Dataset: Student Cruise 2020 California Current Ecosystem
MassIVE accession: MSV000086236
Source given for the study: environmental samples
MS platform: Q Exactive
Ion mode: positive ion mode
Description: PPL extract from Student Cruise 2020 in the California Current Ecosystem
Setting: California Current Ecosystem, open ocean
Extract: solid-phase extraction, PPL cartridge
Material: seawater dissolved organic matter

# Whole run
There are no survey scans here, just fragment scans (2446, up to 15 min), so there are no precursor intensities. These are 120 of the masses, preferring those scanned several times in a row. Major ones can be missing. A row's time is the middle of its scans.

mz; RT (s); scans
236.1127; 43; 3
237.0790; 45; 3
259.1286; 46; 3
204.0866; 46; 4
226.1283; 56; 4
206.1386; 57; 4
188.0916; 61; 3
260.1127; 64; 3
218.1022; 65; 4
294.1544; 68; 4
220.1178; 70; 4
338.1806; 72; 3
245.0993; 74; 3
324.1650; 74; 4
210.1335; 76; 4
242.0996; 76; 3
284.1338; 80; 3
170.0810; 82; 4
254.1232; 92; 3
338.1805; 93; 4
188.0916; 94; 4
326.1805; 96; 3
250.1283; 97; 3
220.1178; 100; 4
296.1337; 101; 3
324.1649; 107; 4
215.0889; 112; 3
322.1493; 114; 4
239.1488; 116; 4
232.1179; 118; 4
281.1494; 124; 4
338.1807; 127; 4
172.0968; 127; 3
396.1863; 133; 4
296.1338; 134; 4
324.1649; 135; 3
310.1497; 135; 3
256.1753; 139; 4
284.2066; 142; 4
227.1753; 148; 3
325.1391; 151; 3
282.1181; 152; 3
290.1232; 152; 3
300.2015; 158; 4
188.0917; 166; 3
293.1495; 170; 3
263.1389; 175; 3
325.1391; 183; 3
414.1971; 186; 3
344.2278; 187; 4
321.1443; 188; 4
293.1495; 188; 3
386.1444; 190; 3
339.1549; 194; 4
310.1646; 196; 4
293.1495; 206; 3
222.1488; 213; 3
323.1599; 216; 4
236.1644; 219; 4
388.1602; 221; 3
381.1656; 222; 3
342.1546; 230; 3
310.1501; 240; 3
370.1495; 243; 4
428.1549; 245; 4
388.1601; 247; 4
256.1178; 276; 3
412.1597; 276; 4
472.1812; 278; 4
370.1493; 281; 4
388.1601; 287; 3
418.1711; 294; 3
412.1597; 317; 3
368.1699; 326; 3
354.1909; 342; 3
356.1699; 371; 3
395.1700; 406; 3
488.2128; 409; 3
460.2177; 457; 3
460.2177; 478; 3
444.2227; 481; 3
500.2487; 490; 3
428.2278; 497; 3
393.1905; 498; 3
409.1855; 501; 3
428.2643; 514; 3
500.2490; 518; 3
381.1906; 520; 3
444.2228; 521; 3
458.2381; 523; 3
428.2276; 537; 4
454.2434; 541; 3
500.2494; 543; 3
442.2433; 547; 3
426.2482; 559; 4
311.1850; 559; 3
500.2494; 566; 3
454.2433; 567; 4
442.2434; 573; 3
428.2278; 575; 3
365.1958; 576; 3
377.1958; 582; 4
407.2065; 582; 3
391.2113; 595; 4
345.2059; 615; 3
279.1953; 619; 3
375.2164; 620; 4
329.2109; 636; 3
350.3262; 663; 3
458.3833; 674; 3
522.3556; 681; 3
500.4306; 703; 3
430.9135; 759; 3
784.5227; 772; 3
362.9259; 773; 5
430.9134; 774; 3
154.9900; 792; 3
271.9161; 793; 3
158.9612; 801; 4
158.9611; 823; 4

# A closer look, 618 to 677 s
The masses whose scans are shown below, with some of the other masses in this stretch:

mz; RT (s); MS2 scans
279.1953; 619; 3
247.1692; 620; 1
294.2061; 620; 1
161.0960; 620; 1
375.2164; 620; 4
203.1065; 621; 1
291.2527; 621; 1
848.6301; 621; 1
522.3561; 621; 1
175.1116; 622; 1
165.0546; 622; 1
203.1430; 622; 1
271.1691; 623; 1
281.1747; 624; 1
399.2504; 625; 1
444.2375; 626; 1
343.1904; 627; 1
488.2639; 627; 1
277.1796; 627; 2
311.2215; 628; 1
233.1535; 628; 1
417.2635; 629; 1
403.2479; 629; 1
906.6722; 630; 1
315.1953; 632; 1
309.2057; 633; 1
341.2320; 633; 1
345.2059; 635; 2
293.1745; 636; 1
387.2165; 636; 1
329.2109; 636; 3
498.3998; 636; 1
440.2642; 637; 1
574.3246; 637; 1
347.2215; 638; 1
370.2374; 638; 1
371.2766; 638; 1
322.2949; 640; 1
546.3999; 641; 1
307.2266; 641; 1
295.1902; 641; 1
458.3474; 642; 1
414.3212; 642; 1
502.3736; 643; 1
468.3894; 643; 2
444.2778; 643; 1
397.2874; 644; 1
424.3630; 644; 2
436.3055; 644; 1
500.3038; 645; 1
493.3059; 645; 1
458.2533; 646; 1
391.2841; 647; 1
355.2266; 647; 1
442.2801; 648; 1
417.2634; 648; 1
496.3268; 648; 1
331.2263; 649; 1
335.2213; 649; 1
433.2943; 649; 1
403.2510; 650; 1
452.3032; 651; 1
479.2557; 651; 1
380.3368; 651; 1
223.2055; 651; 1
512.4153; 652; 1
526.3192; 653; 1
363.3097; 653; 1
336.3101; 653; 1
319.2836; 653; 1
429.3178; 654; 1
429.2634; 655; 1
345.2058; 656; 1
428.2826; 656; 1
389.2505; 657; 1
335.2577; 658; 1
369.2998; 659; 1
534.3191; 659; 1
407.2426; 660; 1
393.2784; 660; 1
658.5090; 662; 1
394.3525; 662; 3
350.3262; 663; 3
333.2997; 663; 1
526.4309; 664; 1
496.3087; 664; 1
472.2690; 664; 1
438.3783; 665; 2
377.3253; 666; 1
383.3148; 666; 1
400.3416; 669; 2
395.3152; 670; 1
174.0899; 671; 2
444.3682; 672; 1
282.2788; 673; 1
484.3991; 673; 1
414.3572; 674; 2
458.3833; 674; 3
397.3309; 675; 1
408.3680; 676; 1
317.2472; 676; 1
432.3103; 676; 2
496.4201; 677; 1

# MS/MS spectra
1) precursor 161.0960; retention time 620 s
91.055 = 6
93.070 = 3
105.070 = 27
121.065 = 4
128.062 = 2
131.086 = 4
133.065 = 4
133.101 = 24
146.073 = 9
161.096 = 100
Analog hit: 4-Phenyl-3-buten-2-one | CC(=O)C=Cc1ccccc1 | [M+H]+ | delta +14.0157 | +CH2. 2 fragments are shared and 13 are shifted. That gives C11H12O ([M+H]+). Most simply one more CH2 (methylated form or homolog), position undetermined. The scaffold is a hypothesis.
Peaks:
  91.055 C7H7+ loss of C4H6O
  93.070 C7H9+ loss of C4H4O
  105.070 C8H9+ loss of C3H4O
  121.065 C8H9O+ loss of C3H4
  131.086 C10H11+ loss of CH2O
  133.101 C10H13+ loss of CO
  146.073 C10H10O+•
  161.096 precursor

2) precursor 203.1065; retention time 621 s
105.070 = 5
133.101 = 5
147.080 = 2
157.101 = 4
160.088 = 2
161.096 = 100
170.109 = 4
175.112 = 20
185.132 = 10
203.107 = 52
Ion formula C13H15O2+; adduct and structure open.
Peaks:
  105.070 C8H9+ loss of C5H6O2
  133.101 C10H13+ loss of C3H2O2
  161.096 C11H13O+ loss of C2H2O
  175.112 C12H15O+ loss of CO
  203.107 precursor

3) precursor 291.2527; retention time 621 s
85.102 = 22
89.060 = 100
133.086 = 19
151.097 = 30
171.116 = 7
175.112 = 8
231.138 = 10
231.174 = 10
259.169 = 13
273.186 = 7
Likely formula C16H34O4 ([M+H]+, ion C16H35O4+). Class: Organooxygen compounds.
Candidates for C16H34O4 [M+H]+, with the chance of each:
  38% 2-[2-(2-decoxyethoxy)ethoxy]ethanol, CCCCCCCCCCOCCOCCOCCO
  62% none of these
Peaks:
  85.102 C6H13+
  151.097 C6H15O4+

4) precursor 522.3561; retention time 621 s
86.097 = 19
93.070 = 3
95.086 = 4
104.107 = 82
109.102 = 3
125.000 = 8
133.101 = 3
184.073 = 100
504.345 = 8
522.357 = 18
LPC 18:1, C26H52NO7P, [M+H]+; lysophosphatidylcholine by its class-specific fragments. Double-bond position and branching are not determined.
Peaks:
  86.097 C5H12N+
  95.086 C7H11+
  104.107 C5H14NO+
  125.000 C2H6O4P+
  184.073 C5H15NO4P+
  522.357 precursor

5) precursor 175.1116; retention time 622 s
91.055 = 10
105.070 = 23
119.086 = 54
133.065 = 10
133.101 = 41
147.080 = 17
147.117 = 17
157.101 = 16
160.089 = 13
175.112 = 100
Ion formula C12H15O+; adduct and structure open.
Peaks:
  91.055 C7H7+ loss of C5H8O
  105.070 C8H9+ loss of C4H6O
  119.086 C9H11+ loss of C3H4O
  133.065 C9H9O+ loss of C3H6
  133.101 C10H13+ loss of C2H2O
  147.080 C10H11O+ loss of C2H4
  147.117 C11H15+ loss of CO
  157.101 C12H13+ loss of H2O
  160.089 C11H12O+•
  175.112 precursor

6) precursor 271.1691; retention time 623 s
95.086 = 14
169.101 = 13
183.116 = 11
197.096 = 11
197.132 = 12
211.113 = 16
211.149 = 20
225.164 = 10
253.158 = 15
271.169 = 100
Ion formula C18H23O2+; adduct and structure open.
Peaks:
  95.086 C7H11+
  169.101 C13H13+
  197.096 C14H13O+ loss of C4H10O
  197.132 C15H17+ loss of C3H6O2
  211.113 C15H15O+ loss of C3H8O
  211.149 C16H19+ loss of C2H4O2
  225.164 C17H21+ loss of CH2O2
  271.169 precursor

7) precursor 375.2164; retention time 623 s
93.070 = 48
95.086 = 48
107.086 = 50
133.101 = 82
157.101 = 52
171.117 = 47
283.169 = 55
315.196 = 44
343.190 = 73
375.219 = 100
Ion formula C22H31O5+; adduct and structure open.
Peaks:
  93.070 C7H9+
  95.086 C7H11+
  107.086 C8H11+
  133.101 C10H13+
  157.101 C12H13+
  171.117 C13H15+
  283.169 C19H23O2+ loss of C3H8O3
  315.196 C20H27O3+ loss of C2H4O2
  375.219 precursor

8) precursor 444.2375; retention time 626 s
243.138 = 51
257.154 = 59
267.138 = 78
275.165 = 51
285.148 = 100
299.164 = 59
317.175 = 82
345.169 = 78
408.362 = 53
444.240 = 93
Ion formula C25H34NO6+; adduct and structure open.
Peaks:
  243.138 C16H19O2+
  257.154 C17H21O2+
  267.138 C18H19O2+
  275.165 C17H23O3+
  285.148 C18H21O3+
  299.164 C19H23O3+
  317.175 C19H25O4+
  444.240 precursor

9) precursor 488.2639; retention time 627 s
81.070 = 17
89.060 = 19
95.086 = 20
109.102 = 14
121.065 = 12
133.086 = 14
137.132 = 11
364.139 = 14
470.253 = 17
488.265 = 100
Formula only (level 4): ion C27H38NO7+; adduct uncertain.
Peaks:
  81.070 C6H9+
  95.086 C7H11+
  109.102 C8H13+
  121.065 C8H9O+
  137.132 C10H17+
  488.265 precursor

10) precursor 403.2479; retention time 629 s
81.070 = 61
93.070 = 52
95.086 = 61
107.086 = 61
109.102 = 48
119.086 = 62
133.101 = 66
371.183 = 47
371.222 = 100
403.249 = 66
Ion formula C24H35O5+; adduct and structure open.
Peaks:
  81.070 C6H9+
  93.070 C7H9+
  95.086 C7H11+
  107.086 C8H11+
  109.102 C8H13+
  119.086 C9H11+
  133.101 C10H13+
  371.222 C23H31O4+ loss of CH4O
  403.249 precursor

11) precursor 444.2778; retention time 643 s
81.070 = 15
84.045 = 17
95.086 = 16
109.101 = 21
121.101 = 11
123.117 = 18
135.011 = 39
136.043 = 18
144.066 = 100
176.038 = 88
Small ions: 144.066 C6H10NO3+, 123.117 C9H15+, 121.101 C9H13+, 109.101 C8H13+, 95.086 C7H11+, 84.045 C4H6NO+, 81.070 C6H9+. Commonly read as 84.045 (glutamate or glutamine fragment), though other structures fit. Formula: undetermined. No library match.

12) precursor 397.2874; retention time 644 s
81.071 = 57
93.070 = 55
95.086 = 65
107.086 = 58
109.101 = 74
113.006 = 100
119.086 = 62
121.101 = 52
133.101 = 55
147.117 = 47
Small ions: 147.117 C11H15+, 133.101 C10H13+, 121.101 C9H13+, 119.086 C9H11+, 109.101 C8H13+, 107.086 C8H11+, 95.086 C7H11+, 93.070 C7H9+, 81.071 C6H9+. Formula: undetermined. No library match.

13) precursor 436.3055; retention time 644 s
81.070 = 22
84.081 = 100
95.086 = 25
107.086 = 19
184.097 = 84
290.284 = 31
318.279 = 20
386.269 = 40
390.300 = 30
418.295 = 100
Ion formula C25H42NO5+; adduct and structure open.
Peaks:
  81.070 C6H9+
  84.081 C5H10N+
  95.086 C7H11+
  107.086 C8H11+
  184.097 C9H14NO3+
  318.279 C21H36NO+
  386.269 C24H36NO3+
  390.300 C24H40NO3+ loss of CH2O2
  418.295 C25H40NO4+ loss of H2O

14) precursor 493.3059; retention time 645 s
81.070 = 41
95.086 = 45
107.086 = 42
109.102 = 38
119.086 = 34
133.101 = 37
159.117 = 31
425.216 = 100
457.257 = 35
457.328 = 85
Small ions: 159.117 C12H15+, 133.101 C10H13+, 119.086 C9H11+, 109.102 C8H13+, 107.086 C8H11+, 95.086 C7H11+, 81.070 C6H9+. Formula: undetermined. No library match.

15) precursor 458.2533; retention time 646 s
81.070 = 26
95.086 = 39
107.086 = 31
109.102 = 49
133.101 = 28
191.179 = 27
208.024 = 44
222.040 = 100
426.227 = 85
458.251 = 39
Tentative composition C26H36NO6+.
Peaks:
  81.070 C6H9+
  95.086 C7H11+
  107.086 C8H11+
  109.102 C8H13+
  133.101 C10H13+
  191.179 C14H23+
  208.024 C9H6NO5+
  222.040 C10H8NO5+
  458.251 precursor

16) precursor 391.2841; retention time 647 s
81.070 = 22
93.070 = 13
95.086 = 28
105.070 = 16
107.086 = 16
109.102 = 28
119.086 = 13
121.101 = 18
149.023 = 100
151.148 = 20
Ion formula C24H39O4+; adduct and structure open.
Peaks:
  81.070 C6H9+
  93.070 C7H9+
  95.086 C7H11+
  105.070 C8H9+
  107.086 C8H11+
  109.102 C8H13+
  119.086 C9H11+
  121.101 C9H13+
  149.023 C8H5O3+
  151.148 C11H19+

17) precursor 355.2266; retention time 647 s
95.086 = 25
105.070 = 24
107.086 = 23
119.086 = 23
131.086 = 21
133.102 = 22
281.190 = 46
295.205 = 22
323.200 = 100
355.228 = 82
Ion formula C23H31O3+; adduct and structure open.
Peaks:
  95.086 C7H11+
  105.070 C8H9+
  107.086 C8H11+
  119.086 C9H11+
  131.086 C10H11+
  133.102 C10H13+
  281.190 C20H25O+ loss of C3H6O2
  355.228 precursor

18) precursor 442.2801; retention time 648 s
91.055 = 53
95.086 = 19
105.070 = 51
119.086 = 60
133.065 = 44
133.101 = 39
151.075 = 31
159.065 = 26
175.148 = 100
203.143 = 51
Likely formula C23H36O7 ([M+NH4]+, ion C23H40NO7+).
Peaks:
  91.055 C7H7+
  95.086 C7H11+
  105.070 C8H9+
  119.086 C9H11+
  133.065 C9H9O+
  133.101 C10H13+
  151.075 C9H11O2+
  159.065 C7H11O4+
  175.148 C13H19+
  203.143 C14H19O+

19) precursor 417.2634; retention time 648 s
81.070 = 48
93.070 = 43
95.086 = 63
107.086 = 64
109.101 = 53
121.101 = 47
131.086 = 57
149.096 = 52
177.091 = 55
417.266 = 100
Ion formula C25H37O5+; adduct and structure open.
Peaks:
  81.070 C6H9+
  93.070 C7H9+
  95.086 C7H11+
  107.086 C8H11+
  109.101 C8H13+
  121.101 C9H13+
  131.086 C10H11+
  149.096 C10H13O+
  177.091 C11H13O2+
  417.266 precursor

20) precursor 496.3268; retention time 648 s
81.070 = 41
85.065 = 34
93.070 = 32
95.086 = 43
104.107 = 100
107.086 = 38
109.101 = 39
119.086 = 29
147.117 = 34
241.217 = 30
Tentative composition C27H46NO7+.
Peaks:
  81.070 C6H9+
  85.065 C5H9O+
  93.070 C7H9+
  95.086 C7H11+
  104.107 C5H14NO+
  107.086 C8H11+
  109.101 C8H13+
  119.086 C9H11+
  147.117 C11H15+
  241.217 C15H29O2+

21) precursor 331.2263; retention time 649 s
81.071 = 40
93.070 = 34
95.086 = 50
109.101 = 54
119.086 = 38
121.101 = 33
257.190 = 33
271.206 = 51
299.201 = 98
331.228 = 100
Ion formula C21H31O3+; adduct and structure open.
Peaks:
  81.071 C6H9+
  93.070 C7H9+
  95.086 C7H11+
  109.101 C8H13+
  119.086 C9H11+
  121.101 C9H13+
  271.206 C19H27O+ loss of C2H4O2
  299.201 C20H27O2+ loss of CH4O
  331.228 precursor

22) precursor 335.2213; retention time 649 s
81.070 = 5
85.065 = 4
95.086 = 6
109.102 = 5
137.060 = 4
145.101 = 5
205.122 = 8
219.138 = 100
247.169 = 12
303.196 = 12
Likely formula C20H30O4 ([M+H]+, ion C20H31O4+).
Peaks:
  81.070 C6H9+
  85.065 C5H9O+
  95.086 C7H11+
  109.102 C8H13+
  137.060 C8H9O2+
  145.101 C11H13+
  205.122 C13H17O2+
  219.138 C14H19O2+
  303.196 C19H27O3+ loss of CH4O

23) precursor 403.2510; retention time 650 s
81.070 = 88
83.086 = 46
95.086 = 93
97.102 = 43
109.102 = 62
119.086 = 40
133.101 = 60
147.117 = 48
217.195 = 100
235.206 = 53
Tentative composition C21H39O5S+. This ion alone may not settle the call.
Peaks:
  81.070 C6H9+
  83.086 C6H11+
  95.086 C7H11+
  97.102 C7H13+
  109.102 C8H13+
  119.086 C9H11+
  133.101 C10H13+
  147.117 C11H15+
  217.195 C16H25+
  235.206 C16H27O+

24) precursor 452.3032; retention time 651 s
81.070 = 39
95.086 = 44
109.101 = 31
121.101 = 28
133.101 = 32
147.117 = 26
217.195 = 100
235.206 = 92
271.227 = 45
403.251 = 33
Likely formula C22H42O6S ([M+NH4]+, ion C22H46NO6S+).
Peaks:
  81.070 C6H9+
  95.086 C7H11+
  109.101 C8H13+
  121.101 C9H13+
  133.101 C10H13+
  147.117 C11H15+
  217.195 C16H25+
  235.206 C16H27O+
  271.227 C16H31O3+

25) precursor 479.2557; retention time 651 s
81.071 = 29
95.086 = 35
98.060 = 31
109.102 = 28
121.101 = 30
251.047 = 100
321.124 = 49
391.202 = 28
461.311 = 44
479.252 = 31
Small ions: 121.101 C9H13+, 109.102 C8H13+, 98.060 C5H8NO+, 95.086 C7H11+, 81.071 C6H9+. Formula: undetermined. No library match.

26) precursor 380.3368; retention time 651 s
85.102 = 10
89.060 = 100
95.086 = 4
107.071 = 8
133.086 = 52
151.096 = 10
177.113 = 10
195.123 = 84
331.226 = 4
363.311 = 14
[M+NH4]+ of C20H42O5; probably 3,6,9,12-Tetraoxatetracosan-1-ol, CCCCCCCCCCCCOCCOCCOCCOCCO or a near isomer. Class: Organooxygen compounds.
Peaks:
  85.102 C6H13+
  107.071 C4H11O3+
  151.096 C6H15O4+
  195.123 C8H19O5+
  363.311 C20H43O5+ loss of NH3

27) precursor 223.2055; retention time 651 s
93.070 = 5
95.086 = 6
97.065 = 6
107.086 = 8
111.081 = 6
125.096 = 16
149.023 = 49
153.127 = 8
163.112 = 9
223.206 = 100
Likely formula C15H26O ([M+H]+, ion C15H27O+).
Peaks:
  93.070 C7H9+
  95.086 C7H11+
  97.065 C6H9O+
  107.086 C8H11+
  111.081 C7H11O+
  125.096 C8H13O+ loss of C7H14
  153.127 C10H17O+ loss of C5H10
  223.206 precursor

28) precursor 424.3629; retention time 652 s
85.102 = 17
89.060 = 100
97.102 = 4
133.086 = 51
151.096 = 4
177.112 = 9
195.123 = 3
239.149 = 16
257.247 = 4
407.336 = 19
[M+NH4]+ of C22H46O6; probably Laureth-5, CCCCCCCCCCCCOCCOCCOCCOCCOCCO or a near isomer.
Peaks:
  85.102 C6H13+
  239.149 C10H23O6+

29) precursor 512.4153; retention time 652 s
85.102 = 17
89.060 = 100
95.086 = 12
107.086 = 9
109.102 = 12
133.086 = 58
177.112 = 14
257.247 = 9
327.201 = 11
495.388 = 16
Tentatively Dodecylheptaglycol, CCCCCCCCCCCCOCCOCCOCCOCCOCCOCCOCCO or a related isomer (C26H54O8, [M+NH4]+).
Peaks:
  85.102 C6H13+
  89.060 C4H9O2+
  95.086 C7H11+
  107.086 C8H11+
  109.102 C8H13+
  133.086 C6H13O3+
  177.112 C8H17O4+

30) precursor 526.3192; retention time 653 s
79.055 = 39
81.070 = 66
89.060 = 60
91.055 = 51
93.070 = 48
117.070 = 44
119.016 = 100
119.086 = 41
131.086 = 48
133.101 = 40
Tentative composition C28H48NO6S+.
Peaks:
  79.055 C6H7+
  81.070 C6H9+
  91.055 C7H7+
  93.070 C7H9+
  117.070 C9H9+
  119.016 C4H7O2S+
  119.086 C9H11+
  131.086 C10H11+
  133.101 C10H13+

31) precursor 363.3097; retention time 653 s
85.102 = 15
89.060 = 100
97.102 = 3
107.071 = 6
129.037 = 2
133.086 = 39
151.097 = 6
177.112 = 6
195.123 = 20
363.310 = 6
Elutes with scan 26, and the two masses fit one molecule, C20H42O5, as [M+NH4]+ there and [M+H]+ here. Tentatively 3,6,9,12-Tetraoxatetracosan-1-ol, CCCCCCCCCCCCOCCOCCOCCOCCO or a related isomer (C20H42O5, [M+H]+).
Candidates for C20H42O5 [M+H]+, with the chance of each:
  30% 3,6,9,12-Tetraoxatetracosan-1-ol, CCCCCCCCCCCCOCCOCCOCCOCCO
  3% 2-[2-[2-[2-(3-methylundecoxy)ethoxy]ethoxy]ethoxy]ethanol, CCCCCCCCC(C)CCOCCOCCOCCOCCO
  67% none of these
Peaks:
  85.102 C6H13+
  107.071 C4H11O3+
  151.097 C6H15O4+
  195.123 C8H19O5+
  363.310 precursor

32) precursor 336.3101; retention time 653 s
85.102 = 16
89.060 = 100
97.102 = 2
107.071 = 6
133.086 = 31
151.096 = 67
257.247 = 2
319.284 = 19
[M+NH4]+ of C18H38O4; probably Triethylene Glycol Monododecyl Ether, CCCCCCCCCCCCOCCOCCOCCO or a near isomer. Class: Organooxygen compounds.
Peaks:
  85.102 C6H13+
  107.071 C4H11O3+
  151.096 C6H15O4+

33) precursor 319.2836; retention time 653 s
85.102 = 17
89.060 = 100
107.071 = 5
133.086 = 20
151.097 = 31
Comes out with scan 32, and together they fit one molecule, C18H38O4, as [M+NH4]+ there and [M+H]+ here. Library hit: Triethylene Glycol Monododecyl Ether; C18H38O4; [M+H]+; CCCCCCCCCCCCOCCOCCOCCO. Chain isomers are possible.
Peaks:
  85.102 C6H13+
  107.071 C4H11O3+
  151.097 C6H15O4+

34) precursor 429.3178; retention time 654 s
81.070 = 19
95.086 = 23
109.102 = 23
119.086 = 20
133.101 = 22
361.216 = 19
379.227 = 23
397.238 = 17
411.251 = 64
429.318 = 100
Ion formula C22H46NaO6+; adduct and structure open. This ion alone may not settle the call.
Peaks:
  81.070 C6H9+
  95.086 C7H11+
  109.102 C8H13+
  119.086 C9H11+
  133.101 C10H13+
  429.318 precursor

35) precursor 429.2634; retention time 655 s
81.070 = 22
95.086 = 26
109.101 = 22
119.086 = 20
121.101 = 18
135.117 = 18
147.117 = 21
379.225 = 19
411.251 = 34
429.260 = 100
Small ions: 147.117 C11H15+, 135.117 C10H15+, 121.101 C9H13+, 119.086 C9H11+, 109.101 C8H13+, 95.086 C7H11+, 81.070 C6H9+. Formula: undetermined. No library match.

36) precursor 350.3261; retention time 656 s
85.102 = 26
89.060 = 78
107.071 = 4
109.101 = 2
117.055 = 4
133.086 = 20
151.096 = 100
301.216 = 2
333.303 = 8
Tentatively 2-[2-(2-tridecoxyethoxy)ethoxy]ethanol, CCCCCCCCCCCCCOCCOCCOCCO or a related isomer (C19H40O4, [M+NH4]+).
Peaks:
  85.102 C6H13+
  107.071 C4H11O3+
  151.096 C6H15O4+

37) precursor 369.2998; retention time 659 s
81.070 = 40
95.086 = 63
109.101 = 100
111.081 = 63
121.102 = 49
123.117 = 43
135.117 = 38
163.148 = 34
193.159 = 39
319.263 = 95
Likely formula C22H40O4 ([M+H]+, ion C22H41O4+).
Peaks:
  81.070 C6H9+
  95.086 C7H11+
  109.101 C8H13+
  111.081 C7H11O+
  121.102 C9H13+
  123.117 C9H15+
  135.117 C10H15+
  163.148 C12H19+
  193.159 C13H21O+

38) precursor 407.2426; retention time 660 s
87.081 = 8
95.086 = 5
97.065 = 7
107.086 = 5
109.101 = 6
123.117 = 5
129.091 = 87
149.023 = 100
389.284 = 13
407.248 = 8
Likely formula C23H34O6 ([M+H]+, ion C23H35O6+).
Peaks:
  87.081 C5H11O+
  95.086 C7H11+
  97.065 C6H9O+
  107.086 C8H11+
  109.101 C8H13+
  123.117 C9H15+
  129.091 C7H13O2+
  149.023 C8H5O3+
  407.248 precursor

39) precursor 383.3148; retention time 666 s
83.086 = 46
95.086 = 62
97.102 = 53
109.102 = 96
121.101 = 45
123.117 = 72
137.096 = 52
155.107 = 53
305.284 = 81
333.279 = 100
Likely formula C23H42O4 ([M+H]+, ion C23H43O4+).
Peaks:
  83.086 C6H11+
  95.086 C7H11+
  97.102 C7H13+
  109.102 C8H13+
  121.101 C9H13+
  123.117 C9H15+
  137.096 C9H13O+
  155.107 C9H15O2+
  305.284 C21H37O+ loss of C2H6O3
  333.279 C22H37O2+

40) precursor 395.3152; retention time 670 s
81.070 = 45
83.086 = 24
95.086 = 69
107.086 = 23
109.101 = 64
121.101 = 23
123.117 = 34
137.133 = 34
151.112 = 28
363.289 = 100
Ion formula C24H43O4+; adduct and structure open.
Peaks:
  81.070 C6H9+
  83.086 C6H11+
  95.086 C7H11+
  107.086 C8H11+
  109.101 C8H13+
  121.101 C9H13+
  123.117 C9H15+
  137.133 C10H17+
  151.112 C10H15O+

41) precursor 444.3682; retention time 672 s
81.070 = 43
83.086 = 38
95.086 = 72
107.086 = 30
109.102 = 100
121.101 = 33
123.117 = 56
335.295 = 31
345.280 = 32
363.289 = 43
Ion formula C25H50NO5+; adduct and structure open. Class: Fatty Acyls.
Peaks:
  81.070 C6H9+
  83.086 C6H11+
  95.086 C7H11+
  107.086 C8H11+
  109.102 C8H13+
  121.101 C9H13+
  123.117 C9H15+
  335.295 C22H39O2+
  345.280 C23H37O2+

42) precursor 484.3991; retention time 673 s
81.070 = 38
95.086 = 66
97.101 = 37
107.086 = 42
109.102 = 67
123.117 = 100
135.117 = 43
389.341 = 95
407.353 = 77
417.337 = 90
Likely formula C28H50O5 ([M+NH4]+, ion C28H54NO5+).
Peaks:
  81.070 C6H9+
  95.086 C7H11+
  97.101 C7H13+
  107.086 C8H11+
  109.102 C8H13+
  123.117 C9H15+
  135.117 C10H15+
  389.341 C26H45O2+
  407.353 C26H47O3+ loss of C2H7NO2
  417.337 C27H45O3+

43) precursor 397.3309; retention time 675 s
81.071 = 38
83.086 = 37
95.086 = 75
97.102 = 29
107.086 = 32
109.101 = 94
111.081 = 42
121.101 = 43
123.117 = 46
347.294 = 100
Likely formula C24H44O4 ([M+H]+, ion C24H45O4+). Class: Fatty Acyls.
Peaks:
  81.071 C6H9+
  83.086 C6H11+
  95.086 C7H11+
  97.102 C7H13+
  107.086 C8H11+
  109.101 C8H13+
  111.081 C7H11O+
  121.101 C9H13+
  123.117 C9H15+

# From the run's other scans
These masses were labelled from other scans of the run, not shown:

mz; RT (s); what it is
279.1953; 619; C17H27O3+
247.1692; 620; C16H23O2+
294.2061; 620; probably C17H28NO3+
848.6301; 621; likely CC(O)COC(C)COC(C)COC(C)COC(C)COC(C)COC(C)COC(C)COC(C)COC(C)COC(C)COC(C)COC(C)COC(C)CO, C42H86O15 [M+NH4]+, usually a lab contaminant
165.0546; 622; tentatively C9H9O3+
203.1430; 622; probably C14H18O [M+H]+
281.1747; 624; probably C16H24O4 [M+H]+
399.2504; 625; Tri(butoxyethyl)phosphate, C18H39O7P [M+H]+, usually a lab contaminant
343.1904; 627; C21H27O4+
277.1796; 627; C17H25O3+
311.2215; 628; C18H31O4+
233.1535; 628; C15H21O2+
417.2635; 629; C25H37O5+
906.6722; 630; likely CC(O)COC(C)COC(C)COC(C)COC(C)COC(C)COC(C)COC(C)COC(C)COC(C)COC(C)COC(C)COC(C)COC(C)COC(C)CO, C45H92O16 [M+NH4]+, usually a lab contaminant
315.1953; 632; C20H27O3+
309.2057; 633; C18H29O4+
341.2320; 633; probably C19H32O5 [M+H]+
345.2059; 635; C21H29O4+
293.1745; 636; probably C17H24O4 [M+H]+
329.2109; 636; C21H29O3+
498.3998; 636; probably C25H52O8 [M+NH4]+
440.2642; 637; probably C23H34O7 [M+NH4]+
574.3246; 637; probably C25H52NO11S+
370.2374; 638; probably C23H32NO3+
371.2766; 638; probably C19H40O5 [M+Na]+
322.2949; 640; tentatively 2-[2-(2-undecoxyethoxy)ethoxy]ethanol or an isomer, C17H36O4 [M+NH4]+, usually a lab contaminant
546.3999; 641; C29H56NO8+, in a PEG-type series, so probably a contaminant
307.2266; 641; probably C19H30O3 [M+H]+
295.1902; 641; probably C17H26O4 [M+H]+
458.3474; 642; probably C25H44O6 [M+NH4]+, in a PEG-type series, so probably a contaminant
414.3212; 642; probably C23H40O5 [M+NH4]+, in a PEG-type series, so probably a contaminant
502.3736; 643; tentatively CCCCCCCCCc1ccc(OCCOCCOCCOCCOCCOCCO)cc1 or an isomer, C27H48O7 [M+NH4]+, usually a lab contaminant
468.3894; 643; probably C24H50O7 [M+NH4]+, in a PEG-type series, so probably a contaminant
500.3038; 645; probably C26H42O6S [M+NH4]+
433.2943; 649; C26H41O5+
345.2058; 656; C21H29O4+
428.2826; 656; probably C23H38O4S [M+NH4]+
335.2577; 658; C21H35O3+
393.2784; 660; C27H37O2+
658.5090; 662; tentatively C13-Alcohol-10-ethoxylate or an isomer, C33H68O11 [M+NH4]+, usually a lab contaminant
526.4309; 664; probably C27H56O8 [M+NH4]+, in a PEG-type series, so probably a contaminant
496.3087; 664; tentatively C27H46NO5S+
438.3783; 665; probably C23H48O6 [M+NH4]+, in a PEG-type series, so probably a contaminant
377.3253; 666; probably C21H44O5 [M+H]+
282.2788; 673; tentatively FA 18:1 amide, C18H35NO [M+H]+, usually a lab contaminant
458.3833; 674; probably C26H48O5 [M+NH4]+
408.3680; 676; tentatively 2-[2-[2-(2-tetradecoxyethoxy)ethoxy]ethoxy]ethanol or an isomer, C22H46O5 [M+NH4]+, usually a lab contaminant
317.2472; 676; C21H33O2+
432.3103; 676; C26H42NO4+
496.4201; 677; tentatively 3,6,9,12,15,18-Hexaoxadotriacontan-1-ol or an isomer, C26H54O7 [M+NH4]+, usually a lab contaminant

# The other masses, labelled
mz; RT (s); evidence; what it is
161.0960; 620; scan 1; probably C11H12O [M+H]+
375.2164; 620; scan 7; C22H31O5+
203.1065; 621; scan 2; C13H15O2+
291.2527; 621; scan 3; probably C16H34O4 [M+H]+
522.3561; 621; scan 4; LPC 18:1, C26H52NO7P [M+H]+
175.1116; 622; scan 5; C12H15O+
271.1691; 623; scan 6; C18H23O2+
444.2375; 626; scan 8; C25H34NO6+
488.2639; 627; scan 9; C27H38NO7+
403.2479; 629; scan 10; C24H35O5+
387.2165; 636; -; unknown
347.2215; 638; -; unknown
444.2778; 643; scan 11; unknown
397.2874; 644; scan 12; unknown
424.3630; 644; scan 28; likely Laureth-5 or an isomer, C22H46O6 [M+NH4]+, usually a lab contaminant
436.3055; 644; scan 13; C25H42NO5+
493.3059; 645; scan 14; unknown
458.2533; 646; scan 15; tentatively C26H36NO6+
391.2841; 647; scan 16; C24H39O4+
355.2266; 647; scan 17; C23H31O3+
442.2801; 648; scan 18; probably C23H36O7 [M+NH4]+
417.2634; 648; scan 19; C25H37O5+
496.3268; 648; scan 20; tentatively C27H46NO7+
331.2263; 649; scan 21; C21H31O3+
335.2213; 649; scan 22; probably C20H30O4 [M+H]+
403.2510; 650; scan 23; tentatively C21H39O5S+
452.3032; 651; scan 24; probably C22H42O6S [M+NH4]+
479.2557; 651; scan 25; unknown
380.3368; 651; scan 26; likely 3,6,9,12-Tetraoxatetracosan-1-ol or an isomer, C20H42O5 [M+NH4]+, usually a lab contaminant
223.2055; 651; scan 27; probably C15H26O [M+H]+
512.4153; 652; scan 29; tentatively Dodecylheptaglycol or an isomer, C26H54O8 [M+NH4]+, usually a lab contaminant
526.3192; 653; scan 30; tentatively C28H48NO6S+
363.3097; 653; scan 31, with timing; probably [M+H]+ of the molecule that gives 380.3368 (likely 3,6,9,12-Tetraoxatetracosan-1-ol or an isomer), usually a lab contaminant
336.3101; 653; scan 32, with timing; probably [M+NH4]+ of the molecule that gives 319.2836 (putatively Triethylene Glycol Monododecyl Ether or an isomer), usually a lab contaminant
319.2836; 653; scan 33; putatively Triethylene Glycol Monododecyl Ether or an isomer, C18H38O4 [M+H]+, usually a lab contaminant
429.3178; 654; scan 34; probably C22H46NaO6+
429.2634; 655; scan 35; unknown
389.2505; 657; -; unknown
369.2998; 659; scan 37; probably C22H40O4 [M+H]+
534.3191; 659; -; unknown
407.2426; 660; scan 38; probably C23H34O6 [M+H]+
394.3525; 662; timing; probably [M+NH4]+ of the molecule that gives 377.3253 (C21H44O5)
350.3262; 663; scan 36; tentatively 2-[2-(2-tridecoxyethoxy)ethoxy]ethanol or an isomer, C19H40O4 [M+NH4]+, usually a lab contaminant
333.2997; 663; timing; probably [M+H]+ of the molecule that gives 350.3262 (tentatively 2-[2-(2-tridecoxyethoxy)ethoxy]ethanol or an isomer), usually a lab contaminant
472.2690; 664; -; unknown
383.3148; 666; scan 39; probably C23H42O4 [M+H]+
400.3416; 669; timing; probably [M+NH4]+ of the molecule that gives 383.3148 (C23H42O4)
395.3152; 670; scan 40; C24H43O4+
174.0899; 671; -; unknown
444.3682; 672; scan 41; C25H50NO5+
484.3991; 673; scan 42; probably C28H50O5 [M+NH4]+
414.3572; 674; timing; probably [M+NH4]+ of the molecule that gives 397.3309 (C24H44O4)
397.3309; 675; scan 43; probably C24H44O4 [M+H]+

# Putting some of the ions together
- At 651 s, 2 masses probably come from one molecule, likely 3,6,9,12-Tetraoxatetracosan-1-ol or an isomer (C20H42O5), usually a lab contaminant: 380.3368 [M+NH4]+ and 363.3097 [M+H]+.
- At 653 s, 2 masses probably come from one molecule, putatively Triethylene Glycol Monododecyl Ether or an isomer (C18H38O4), usually a lab contaminant: 319.2836 [M+H]+ and 336.3101 [M+NH4]+.
- At 663 s, 2 masses probably come from one molecule, tentatively 2-[2-(2-tridecoxyethoxy)ethoxy]ethanol or an isomer (C19H40O4), usually a lab contaminant: 350.3262 [M+NH4]+ and 333.2997 [M+H]+.
- At 666 s, 2 masses probably come from one molecule, C21H44O5: 377.3253 [M+H]+ and 394.3525 [M+NH4]+.
- At 666 s, 2 masses probably come from one molecule, C23H42O4: 383.3148 [M+H]+ and 400.3416 [M+NH4]+.
- At 675 s, 2 masses probably come from one molecule, C24H44O4: 397.3309 [M+H]+ and 414.3572 [M+NH4]+.